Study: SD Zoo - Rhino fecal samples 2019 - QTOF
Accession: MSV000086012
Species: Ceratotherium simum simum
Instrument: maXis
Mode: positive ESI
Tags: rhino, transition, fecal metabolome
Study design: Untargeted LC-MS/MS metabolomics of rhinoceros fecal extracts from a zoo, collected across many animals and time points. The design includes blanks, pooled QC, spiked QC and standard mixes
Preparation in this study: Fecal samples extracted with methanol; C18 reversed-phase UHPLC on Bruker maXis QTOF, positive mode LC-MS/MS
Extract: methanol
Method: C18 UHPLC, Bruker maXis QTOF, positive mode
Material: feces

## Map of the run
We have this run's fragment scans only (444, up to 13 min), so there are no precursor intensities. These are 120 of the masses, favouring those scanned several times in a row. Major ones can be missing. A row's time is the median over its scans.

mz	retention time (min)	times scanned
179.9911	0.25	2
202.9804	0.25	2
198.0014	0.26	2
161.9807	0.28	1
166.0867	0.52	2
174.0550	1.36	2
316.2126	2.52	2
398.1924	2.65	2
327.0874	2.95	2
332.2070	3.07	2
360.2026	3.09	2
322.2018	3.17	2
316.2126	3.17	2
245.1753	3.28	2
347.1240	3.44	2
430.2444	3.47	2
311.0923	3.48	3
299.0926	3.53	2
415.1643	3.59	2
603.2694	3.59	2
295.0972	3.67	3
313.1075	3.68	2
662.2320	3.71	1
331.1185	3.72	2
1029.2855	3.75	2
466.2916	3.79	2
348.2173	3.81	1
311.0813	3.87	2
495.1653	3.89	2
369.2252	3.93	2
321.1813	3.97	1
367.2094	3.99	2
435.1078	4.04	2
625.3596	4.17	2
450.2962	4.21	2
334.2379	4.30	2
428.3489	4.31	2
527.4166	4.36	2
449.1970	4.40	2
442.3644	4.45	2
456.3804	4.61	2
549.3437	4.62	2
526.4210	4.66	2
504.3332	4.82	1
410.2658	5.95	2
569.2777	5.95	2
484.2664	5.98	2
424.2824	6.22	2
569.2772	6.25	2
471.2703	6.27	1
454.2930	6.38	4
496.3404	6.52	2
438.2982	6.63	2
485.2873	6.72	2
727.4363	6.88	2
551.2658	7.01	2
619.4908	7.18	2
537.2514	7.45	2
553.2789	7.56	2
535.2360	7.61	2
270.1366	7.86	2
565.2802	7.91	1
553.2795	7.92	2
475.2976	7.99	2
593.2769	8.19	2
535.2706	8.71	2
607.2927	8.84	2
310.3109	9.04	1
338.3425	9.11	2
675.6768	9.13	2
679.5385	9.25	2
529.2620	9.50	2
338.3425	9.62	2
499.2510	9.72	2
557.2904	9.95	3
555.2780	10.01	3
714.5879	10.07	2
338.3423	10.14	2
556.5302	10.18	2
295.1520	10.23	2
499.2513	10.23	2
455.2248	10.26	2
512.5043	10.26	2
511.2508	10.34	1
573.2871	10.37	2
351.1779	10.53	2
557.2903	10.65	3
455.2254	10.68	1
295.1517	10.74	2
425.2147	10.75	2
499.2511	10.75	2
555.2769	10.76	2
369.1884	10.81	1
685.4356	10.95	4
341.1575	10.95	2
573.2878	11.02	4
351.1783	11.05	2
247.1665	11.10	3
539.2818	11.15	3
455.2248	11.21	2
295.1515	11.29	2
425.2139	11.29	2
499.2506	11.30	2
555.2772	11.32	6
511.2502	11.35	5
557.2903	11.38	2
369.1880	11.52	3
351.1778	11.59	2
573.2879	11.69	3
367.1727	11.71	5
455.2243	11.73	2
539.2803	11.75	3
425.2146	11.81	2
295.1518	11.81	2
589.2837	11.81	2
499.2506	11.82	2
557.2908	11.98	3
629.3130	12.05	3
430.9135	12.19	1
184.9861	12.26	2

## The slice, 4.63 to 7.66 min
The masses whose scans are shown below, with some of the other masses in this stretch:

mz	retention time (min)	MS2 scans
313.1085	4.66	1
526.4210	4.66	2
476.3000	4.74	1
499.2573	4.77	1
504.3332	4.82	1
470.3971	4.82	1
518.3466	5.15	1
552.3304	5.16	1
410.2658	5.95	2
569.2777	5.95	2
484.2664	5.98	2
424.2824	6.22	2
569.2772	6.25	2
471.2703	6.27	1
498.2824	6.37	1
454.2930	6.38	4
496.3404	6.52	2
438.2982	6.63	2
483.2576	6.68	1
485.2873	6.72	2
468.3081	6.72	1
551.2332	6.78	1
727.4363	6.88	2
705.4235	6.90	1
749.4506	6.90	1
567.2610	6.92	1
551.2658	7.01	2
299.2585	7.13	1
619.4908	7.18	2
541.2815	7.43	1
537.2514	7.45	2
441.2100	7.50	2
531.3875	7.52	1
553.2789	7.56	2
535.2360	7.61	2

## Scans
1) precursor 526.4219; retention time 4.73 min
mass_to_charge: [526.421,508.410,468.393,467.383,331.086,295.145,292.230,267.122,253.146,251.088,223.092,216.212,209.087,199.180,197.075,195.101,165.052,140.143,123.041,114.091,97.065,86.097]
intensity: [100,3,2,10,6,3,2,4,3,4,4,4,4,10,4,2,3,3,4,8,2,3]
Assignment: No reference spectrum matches. No formula scored well. By mass alone: 86.097 C5H12N+. Commonly read as 86.097 (leucine or isoleucine immonium), though other structures fit.

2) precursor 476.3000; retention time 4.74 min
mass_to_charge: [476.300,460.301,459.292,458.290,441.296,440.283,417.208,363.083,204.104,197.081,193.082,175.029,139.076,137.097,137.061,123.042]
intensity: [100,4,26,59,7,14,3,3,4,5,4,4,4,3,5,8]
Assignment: C27H42NO6+; most likely C27H41NO6 as [M+H]+. No structure assigned. Estimated probability 0.86.
Peak formulas, by exact mass:
- 137.097 = C9H13O+
- 139.076 = C8H11O2+
- 204.104 = C12H14NO2+
- 440.283 = C27H38NO4+ loss of 2 H2O
- 458.290 = C27H40NO5+ loss of H2O
- 476.300 = C27H42NO6+ precursor

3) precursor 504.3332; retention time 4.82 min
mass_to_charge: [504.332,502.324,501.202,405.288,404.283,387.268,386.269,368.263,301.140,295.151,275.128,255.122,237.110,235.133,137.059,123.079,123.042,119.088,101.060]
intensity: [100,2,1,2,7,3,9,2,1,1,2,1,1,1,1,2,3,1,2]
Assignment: Tentative composition C29H46NO6+. Estimated probability 0.69.
Peak formulas, by exact mass:
- 101.060 = C5H9O2+
- 275.128 = C16H19O4+
- 368.263 = C24H34NO2+
- 386.269 = C24H36NO3+
- 387.268 = C28H35O+
- 404.283 = C24H38NO4+
- 504.332 = C29H46NO6+ precursor

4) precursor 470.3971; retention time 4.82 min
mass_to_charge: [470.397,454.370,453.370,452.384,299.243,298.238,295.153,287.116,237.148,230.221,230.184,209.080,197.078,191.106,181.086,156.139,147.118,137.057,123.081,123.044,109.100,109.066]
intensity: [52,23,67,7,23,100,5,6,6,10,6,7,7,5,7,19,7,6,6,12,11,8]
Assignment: Tentative composition C26H52N3O4+. Estimated probability 0.60.
Peak formulas, by exact mass:
- 109.066 = C7H9O+
- 123.081 = C8H11O+
- 147.118 = C11H15+
- 156.139 = C9H18NO+
- 298.238 = C17H32NO3+
- 452.384 = C26H50N3O3+ loss of H2O
- 453.370 = C26H49N2O4+ loss of NH3
- 470.397 = C26H52N3O4+ precursor

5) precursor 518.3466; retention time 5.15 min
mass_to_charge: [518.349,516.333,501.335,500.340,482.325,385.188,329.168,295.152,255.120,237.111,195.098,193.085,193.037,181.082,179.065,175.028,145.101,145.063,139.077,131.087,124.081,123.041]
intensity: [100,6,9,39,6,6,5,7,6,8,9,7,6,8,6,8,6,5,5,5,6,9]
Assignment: Tentative composition C30H48NO6+. A better scan would help confirm this.

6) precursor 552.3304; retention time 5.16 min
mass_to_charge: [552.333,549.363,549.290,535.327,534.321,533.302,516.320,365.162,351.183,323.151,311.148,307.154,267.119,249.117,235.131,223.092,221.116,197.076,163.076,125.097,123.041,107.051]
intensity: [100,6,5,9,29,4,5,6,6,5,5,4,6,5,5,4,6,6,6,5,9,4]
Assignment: Tentative composition C31H47NNaO6+. A better scan would help confirm this. Estimated probability 0.75.
Peak formulas, by exact mass:
- 107.051 = C7H7O+
- 125.097 = C8H13O+
- 163.076 = C10H11O2+
- 221.116 = C11H18NaO3+
- 267.119 = C21H15+
- 311.148 = C14H24NaO6+
- 323.151 = C17H23O6+
- 351.183 = C19H27O6+
- 534.321 = C31H45NNaO5+ loss of H2O
- 552.333 = C31H47NNaO6+ precursor

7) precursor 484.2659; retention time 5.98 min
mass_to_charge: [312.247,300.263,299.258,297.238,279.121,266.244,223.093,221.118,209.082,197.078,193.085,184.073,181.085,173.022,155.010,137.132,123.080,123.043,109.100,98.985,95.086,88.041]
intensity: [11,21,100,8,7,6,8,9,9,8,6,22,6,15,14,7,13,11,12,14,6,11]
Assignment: Likely the lipid LPS 15:0 (C21H42NO9P, [M+H]+). Estimated probability 0.74.
Peak formulas, by exact mass:
- 88.041 = C3H6NO2+
- 95.086 = C7H11+
- 98.985 = H4O4P+
- 109.100 = C8H13+
- 123.080 = C8H11O+
- 155.010 = C3H8O5P+
- 173.022 = C3H10O6P+
- 184.073 = C5H15NO4P+
- 221.118 = C13H17O3+
- 299.258 = C18H35O3+

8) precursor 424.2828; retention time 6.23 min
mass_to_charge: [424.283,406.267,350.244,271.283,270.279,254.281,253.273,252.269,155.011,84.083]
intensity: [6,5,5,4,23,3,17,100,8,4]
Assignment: C20H43NO6P+; most likely C20H42NO6P as [M+H]+. No structure assigned. Estimated probability 0.89. Class: Glycerophospholipids.
Peak formulas, by exact mass:
- 155.011 = C3H8O5P+
- 252.269 = C17H34N+
- 270.279 = C17H36NO+
- 424.283 = C20H43NO6P+ precursor

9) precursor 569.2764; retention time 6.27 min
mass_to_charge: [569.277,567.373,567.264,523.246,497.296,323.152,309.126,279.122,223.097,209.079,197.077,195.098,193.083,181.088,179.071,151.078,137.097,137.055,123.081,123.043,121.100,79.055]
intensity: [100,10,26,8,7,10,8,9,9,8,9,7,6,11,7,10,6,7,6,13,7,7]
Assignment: Tentative composition C33H37N4O5+. A better scan would help confirm this. Estimated probability 0.53.
Ranked candidates for C33H36N4O5 [M+H]+:
- C=CC1C2=Cc3[nH]c(c(CCC(=O)O)c3C)C=c3[nH]c(c(C)c3CCC(=O)O)=Cc3[nH]c(c(=CO)c3C)=CC(=C1C)N2, p=0.13
- C=Cc1c2[nH]c(c1C)C=C1NC(Cc3[nH]c(c(CCC(=O)O)c3C)C=c3[nH]c(c(C)c3CCC(=O)O)=C2)C(C)=C1C=O, p=0.05
- CCC1(C)C(=O)c2cc3[nH]c(cc4nc(c5c6[nH]c(cc1n2)c(C)c6C(=O)C5)C(CCC(=O)OC)C4C)c(C)c3CO, p=0.03
- not listed, p=0.79
Peak formulas, by exact mass:
- 79.055 = C6H7+
- 123.081 = C8H11O+
- 137.097 = C9H13O+
- 223.097 = C12H15O4+
- 323.152 = C18H19N4O2+
- 497.296 = C31H37N4O2+ loss of C2O3
- 569.277 = C33H37N4O5+ precursor

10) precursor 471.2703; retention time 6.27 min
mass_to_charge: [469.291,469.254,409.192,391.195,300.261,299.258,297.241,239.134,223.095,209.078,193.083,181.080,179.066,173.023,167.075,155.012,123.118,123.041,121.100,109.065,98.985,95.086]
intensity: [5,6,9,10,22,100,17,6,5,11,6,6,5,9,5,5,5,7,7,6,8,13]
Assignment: Likely the lipid LPG 15:0 (C21H43O9P, [M+H]+). A better scan would help confirm this. Estimated probability 0.71.
Peak formulas, by exact mass:
- 95.086 = C7H11+
- 98.985 = H4O4P+
- 109.065 = C7H9O+
- 123.118 = C9H15+
- 155.012 = C3H8O5P+
- 173.023 = C3H10O6P+
- 299.258 = C18H35O3+

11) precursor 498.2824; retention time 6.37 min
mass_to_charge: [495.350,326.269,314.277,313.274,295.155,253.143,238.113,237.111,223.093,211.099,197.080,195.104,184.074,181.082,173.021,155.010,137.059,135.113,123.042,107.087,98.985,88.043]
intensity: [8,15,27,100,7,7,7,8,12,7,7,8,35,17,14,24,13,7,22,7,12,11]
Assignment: Likely the lipid LPS 16:0 (C22H44NO9P, [M+H]+). Estimated probability 0.74.
Peak formulas, by exact mass:
- 98.985 = H4O4P+
- 107.087 = C8H11+
- 155.010 = C3H8O5P+
- 173.021 = C3H10O6P+
- 184.074 = C5H15NO4P+
- 211.099 = C11H15O4+
- 253.143 = C14H21O4+
- 313.274 = C19H37O3+
- 326.269 = C19H36NO3+

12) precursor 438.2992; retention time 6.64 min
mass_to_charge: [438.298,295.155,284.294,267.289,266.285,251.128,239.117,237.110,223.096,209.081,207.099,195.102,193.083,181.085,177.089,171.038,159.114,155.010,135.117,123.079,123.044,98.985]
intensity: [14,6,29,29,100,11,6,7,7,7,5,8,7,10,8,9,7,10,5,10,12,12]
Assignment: C21H45NO6P+; most likely C21H44NO6P as [M+H]+. No structure assigned. Estimated probability 0.90. Class: Glycerophospholipids.
Peak formulas, by exact mass:
- 98.985 = H4O4P+
- 135.117 = C10H15+
- 155.010 = C3H8O5P+
- 266.285 = C18H36N+
- 284.294 = C18H38NO+
- 438.298 = C21H45NO6P+ precursor

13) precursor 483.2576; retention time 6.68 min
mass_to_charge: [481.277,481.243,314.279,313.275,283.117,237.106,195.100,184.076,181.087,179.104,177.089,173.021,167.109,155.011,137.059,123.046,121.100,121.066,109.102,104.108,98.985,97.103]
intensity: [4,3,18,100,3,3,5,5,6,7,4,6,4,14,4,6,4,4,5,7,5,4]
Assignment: Tentative composition C23H40NaO9+. The call may need more than this one scan. Estimated probability 0.52.
Peak formulas, by exact mass:
- 109.102 = C8H13+
- 121.066 = C8H9O+
- 179.104 = C9H16NaO2+
- 313.275 = C19H37O3+

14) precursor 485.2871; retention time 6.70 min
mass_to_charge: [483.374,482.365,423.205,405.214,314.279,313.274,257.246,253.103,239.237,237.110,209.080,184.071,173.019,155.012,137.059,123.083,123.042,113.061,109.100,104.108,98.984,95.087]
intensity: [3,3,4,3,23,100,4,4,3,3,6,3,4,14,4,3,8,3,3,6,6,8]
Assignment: A weak lead: LPG 16:0, C22H45O9P, [M+H]+. Estimated probability 0.54.
Peak formulas, by exact mass:
- 95.087 = C7H11+
- 98.984 = H4O4P+
- 155.012 = C3H8O5P+
- 313.274 = C19H37O3+

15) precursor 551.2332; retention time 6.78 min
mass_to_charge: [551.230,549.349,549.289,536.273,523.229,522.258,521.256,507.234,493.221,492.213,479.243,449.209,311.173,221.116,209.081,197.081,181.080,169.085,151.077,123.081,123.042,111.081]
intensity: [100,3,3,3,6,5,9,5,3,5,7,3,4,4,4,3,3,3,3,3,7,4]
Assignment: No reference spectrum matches. No formula scored well.

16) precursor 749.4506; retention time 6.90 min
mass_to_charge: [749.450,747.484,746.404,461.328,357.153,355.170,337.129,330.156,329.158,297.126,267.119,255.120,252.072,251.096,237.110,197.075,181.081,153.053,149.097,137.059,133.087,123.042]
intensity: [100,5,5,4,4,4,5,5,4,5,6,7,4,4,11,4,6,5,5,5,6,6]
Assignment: Tentative composition C34H69O17+. A better scan would help confirm this.

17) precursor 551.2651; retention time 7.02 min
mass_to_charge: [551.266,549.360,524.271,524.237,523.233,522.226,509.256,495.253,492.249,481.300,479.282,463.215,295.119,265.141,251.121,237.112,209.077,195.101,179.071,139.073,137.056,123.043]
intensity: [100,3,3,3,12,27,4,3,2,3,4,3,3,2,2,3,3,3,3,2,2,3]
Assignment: C33H35N4O4+; most likely C33H34N4O4 as [M+H]+. No structure assigned. Estimated probability 0.71. Class: Tetrapyrroles and derivatives. A better scan would help confirm this.
Ranked candidates for C33H34N4O4 [M+H]+:
- CCCC1=C(C)c2cc3nc(cc4[nH]c(cc5[nH]c6c(c1n2)C(=O)OC(=O)c6c5C)C(CC)C4C)C(C(C)=O)=C3C, p=0.12
- CCC1=C(C)C2=NC1=CC1=NC3=C(C(=O)OC(=O)C3=C1C)C1=NC(=CC3=NC(=C2)C(CC)=C3C)C(C)C1CCCO (in silico), p=0.03
- not listed, p=0.85
Peak formulas, by exact mass:
- 251.121 = C16H15N2O+
- 295.119 = C16H15N4O2+
- 463.215 = C29H27N4O2+ loss of C4H8O2
- 479.282 = C31H35N4O+ loss of C2O3
- 509.256 = C31H33N4O3+ loss of C2H2O
- 523.233 = C31H31N4O4+ loss of C2H4
- 551.266 = C33H35N4O4+ precursor

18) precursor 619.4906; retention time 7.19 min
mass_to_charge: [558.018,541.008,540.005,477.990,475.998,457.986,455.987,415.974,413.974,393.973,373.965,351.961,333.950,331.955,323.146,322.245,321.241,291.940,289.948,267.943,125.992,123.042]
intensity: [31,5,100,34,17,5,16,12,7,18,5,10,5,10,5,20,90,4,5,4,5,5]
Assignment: The ion is C36H68NaO6+. A better scan would help confirm this. Some main peaks are unassigned, so the spectrum may be mixed.

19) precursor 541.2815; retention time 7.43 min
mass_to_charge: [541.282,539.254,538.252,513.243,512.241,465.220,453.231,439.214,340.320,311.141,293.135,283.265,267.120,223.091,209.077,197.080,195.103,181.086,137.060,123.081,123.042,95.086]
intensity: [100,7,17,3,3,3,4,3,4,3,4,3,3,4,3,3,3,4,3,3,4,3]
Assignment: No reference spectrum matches. No formula scored well. By mass alone: 95.086 C7H11+.

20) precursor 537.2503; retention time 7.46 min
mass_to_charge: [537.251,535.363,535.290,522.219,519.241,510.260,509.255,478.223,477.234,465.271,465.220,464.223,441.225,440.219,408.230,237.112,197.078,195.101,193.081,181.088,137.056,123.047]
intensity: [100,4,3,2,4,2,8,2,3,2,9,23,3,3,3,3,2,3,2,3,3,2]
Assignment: C32H33N4O4+; most likely C32H32N4O4 as [M+H]+. No structure assigned. A better scan would help confirm this. Estimated probability 0.74.
Ranked candidates for C32H32N4O4 [M+H]+:
- C=Cc1c(C)c2cc3nc(cc4[nH]c(cc5nc(cc1[nH]2)C(C)=C5CC)c(C)c4C(=O)O)C(CCC(=O)O)=C3C, p=0.08
- CCC1=C(C)C2=CC3=NC(=CC4=NC(=CC5=NC(=CC1=N2)C(C)=C5)C(C)=C4CCC(=O)O)C(CCC(=O)O)=C3C, p=0.04
- not listed, p=0.88
Peak formulas, by exact mass:
- 464.223 = C31H30NO3+ loss of CH3N3O
- 465.220 = C30H29N2O3+ loss of C2H4N2O
- 477.234 = C30H29N4O2+ loss of C2H4O2
- 509.255 = C31H33N4O3+ loss of CO
- 519.241 = C32H31N4O3+ loss of H2O
- 537.251 = C32H33N4O4+ precursor

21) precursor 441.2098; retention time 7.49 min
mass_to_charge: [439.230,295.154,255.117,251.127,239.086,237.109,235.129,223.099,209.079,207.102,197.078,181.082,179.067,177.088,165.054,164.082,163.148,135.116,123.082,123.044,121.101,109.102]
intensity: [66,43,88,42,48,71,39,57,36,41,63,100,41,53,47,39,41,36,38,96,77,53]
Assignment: C20H34NaO9+; most likely C20H34O9 as [M+Na]+. No structure assigned. A better scan would help confirm this. Estimated probability 0.80.
Peak formulas, by exact mass:
- 109.102 = C8H13+
- 121.101 = C9H13+
- 123.082 = C8H11O+
- 135.116 = C10H15+
- 163.148 = C12H19+
- 177.088 = C9H14NaO2+
- 207.102 = C12H15O3+
- 223.099 = C12H15O4+
- 251.127 = C12H20NaO4+

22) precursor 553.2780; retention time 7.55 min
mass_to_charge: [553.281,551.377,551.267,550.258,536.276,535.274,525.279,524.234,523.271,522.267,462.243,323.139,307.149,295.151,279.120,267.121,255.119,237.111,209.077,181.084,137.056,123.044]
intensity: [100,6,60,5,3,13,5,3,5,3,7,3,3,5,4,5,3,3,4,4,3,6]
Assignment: Tentative composition C30H42NaO8+. A better scan would help confirm this.

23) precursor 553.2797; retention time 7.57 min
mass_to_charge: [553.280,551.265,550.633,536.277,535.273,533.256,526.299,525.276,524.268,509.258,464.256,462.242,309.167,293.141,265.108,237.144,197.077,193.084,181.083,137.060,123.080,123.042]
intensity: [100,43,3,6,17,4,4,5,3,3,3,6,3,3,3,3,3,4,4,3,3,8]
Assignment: Tentative composition C30H42NaO8+. A better scan would help confirm this.

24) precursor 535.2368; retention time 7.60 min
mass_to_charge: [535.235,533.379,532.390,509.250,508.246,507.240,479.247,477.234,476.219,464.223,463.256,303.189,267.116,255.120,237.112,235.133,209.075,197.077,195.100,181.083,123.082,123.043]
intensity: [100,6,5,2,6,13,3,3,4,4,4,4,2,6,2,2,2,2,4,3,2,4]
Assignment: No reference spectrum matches. No formula scored well. By mass alone: 123.082 C8H11O+.

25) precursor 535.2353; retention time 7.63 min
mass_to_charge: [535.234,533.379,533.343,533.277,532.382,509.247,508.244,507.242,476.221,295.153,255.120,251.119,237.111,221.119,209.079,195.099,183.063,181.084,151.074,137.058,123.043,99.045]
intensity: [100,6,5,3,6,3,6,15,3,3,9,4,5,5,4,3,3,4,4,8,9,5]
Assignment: Tentative composition C32H31N4O4+. This ion alone may not settle the call. Estimated probability 0.64.
Peak formulas, by exact mass:
- 99.045 = C5H7O2+
- 221.119 = C13H17O3+
- 251.119 = C16H15N2O+
- 507.242 = C31H31N4O3+ loss of CO
- 535.234 = C32H31N4O4+ precursor

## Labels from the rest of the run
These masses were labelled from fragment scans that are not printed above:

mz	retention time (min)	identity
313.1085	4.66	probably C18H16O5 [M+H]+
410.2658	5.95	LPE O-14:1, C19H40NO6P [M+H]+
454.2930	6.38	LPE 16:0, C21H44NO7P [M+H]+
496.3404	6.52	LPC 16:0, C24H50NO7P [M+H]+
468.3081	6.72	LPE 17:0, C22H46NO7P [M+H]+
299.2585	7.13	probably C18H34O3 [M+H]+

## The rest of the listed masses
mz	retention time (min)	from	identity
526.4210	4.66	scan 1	unknown
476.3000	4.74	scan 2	probably C27H41NO6 [M+H]+
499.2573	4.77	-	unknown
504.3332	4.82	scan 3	tentatively C29H46NO6+
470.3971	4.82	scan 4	tentatively C26H52N3O4+
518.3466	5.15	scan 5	tentatively C30H48NO6+
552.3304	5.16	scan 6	tentatively C31H47NNaO6+
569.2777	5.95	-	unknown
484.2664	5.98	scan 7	likely LPS 15:0, C21H42NO9P [M+H]+
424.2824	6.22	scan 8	probably C20H42NO6P [M+H]+
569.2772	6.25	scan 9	tentatively C33H37N4O5+
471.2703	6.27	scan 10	likely LPG 15:0, C21H43O9P [M+H]+
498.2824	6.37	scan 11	likely LPS 16:0, C22H44NO9P [M+H]+
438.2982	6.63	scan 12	probably C21H44NO6P [M+H]+
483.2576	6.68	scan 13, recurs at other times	tentatively C23H40NaO9+ (perhaps background, or a peak's tail)
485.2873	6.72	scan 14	tentatively LPG 16:0, C22H45O9P [M+H]+
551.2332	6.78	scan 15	unknown
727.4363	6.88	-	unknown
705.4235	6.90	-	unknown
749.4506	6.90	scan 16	tentatively C34H69O17+
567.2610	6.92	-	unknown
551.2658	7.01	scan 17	probably C33H34N4O4 [M+H]+
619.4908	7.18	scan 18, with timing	probably [2M+Na]+ of the molecule that gives 299.2585 (C18H34O3)
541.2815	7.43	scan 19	unknown
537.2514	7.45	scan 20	probably C32H32N4O4 [M+H]+
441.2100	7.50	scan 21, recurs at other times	probably C20H34O9 [M+Na]+ (perhaps background, or a peak's tail)
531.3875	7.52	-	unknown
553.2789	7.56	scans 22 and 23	tentatively C30H42NaO8+
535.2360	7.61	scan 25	tentatively C32H31N4O4+

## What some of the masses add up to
- At 7.13 min, 2 masses probably come from one molecule, C18H34O3: 299.2585 [M+H]+ and 619.4908 [2M+Na]+.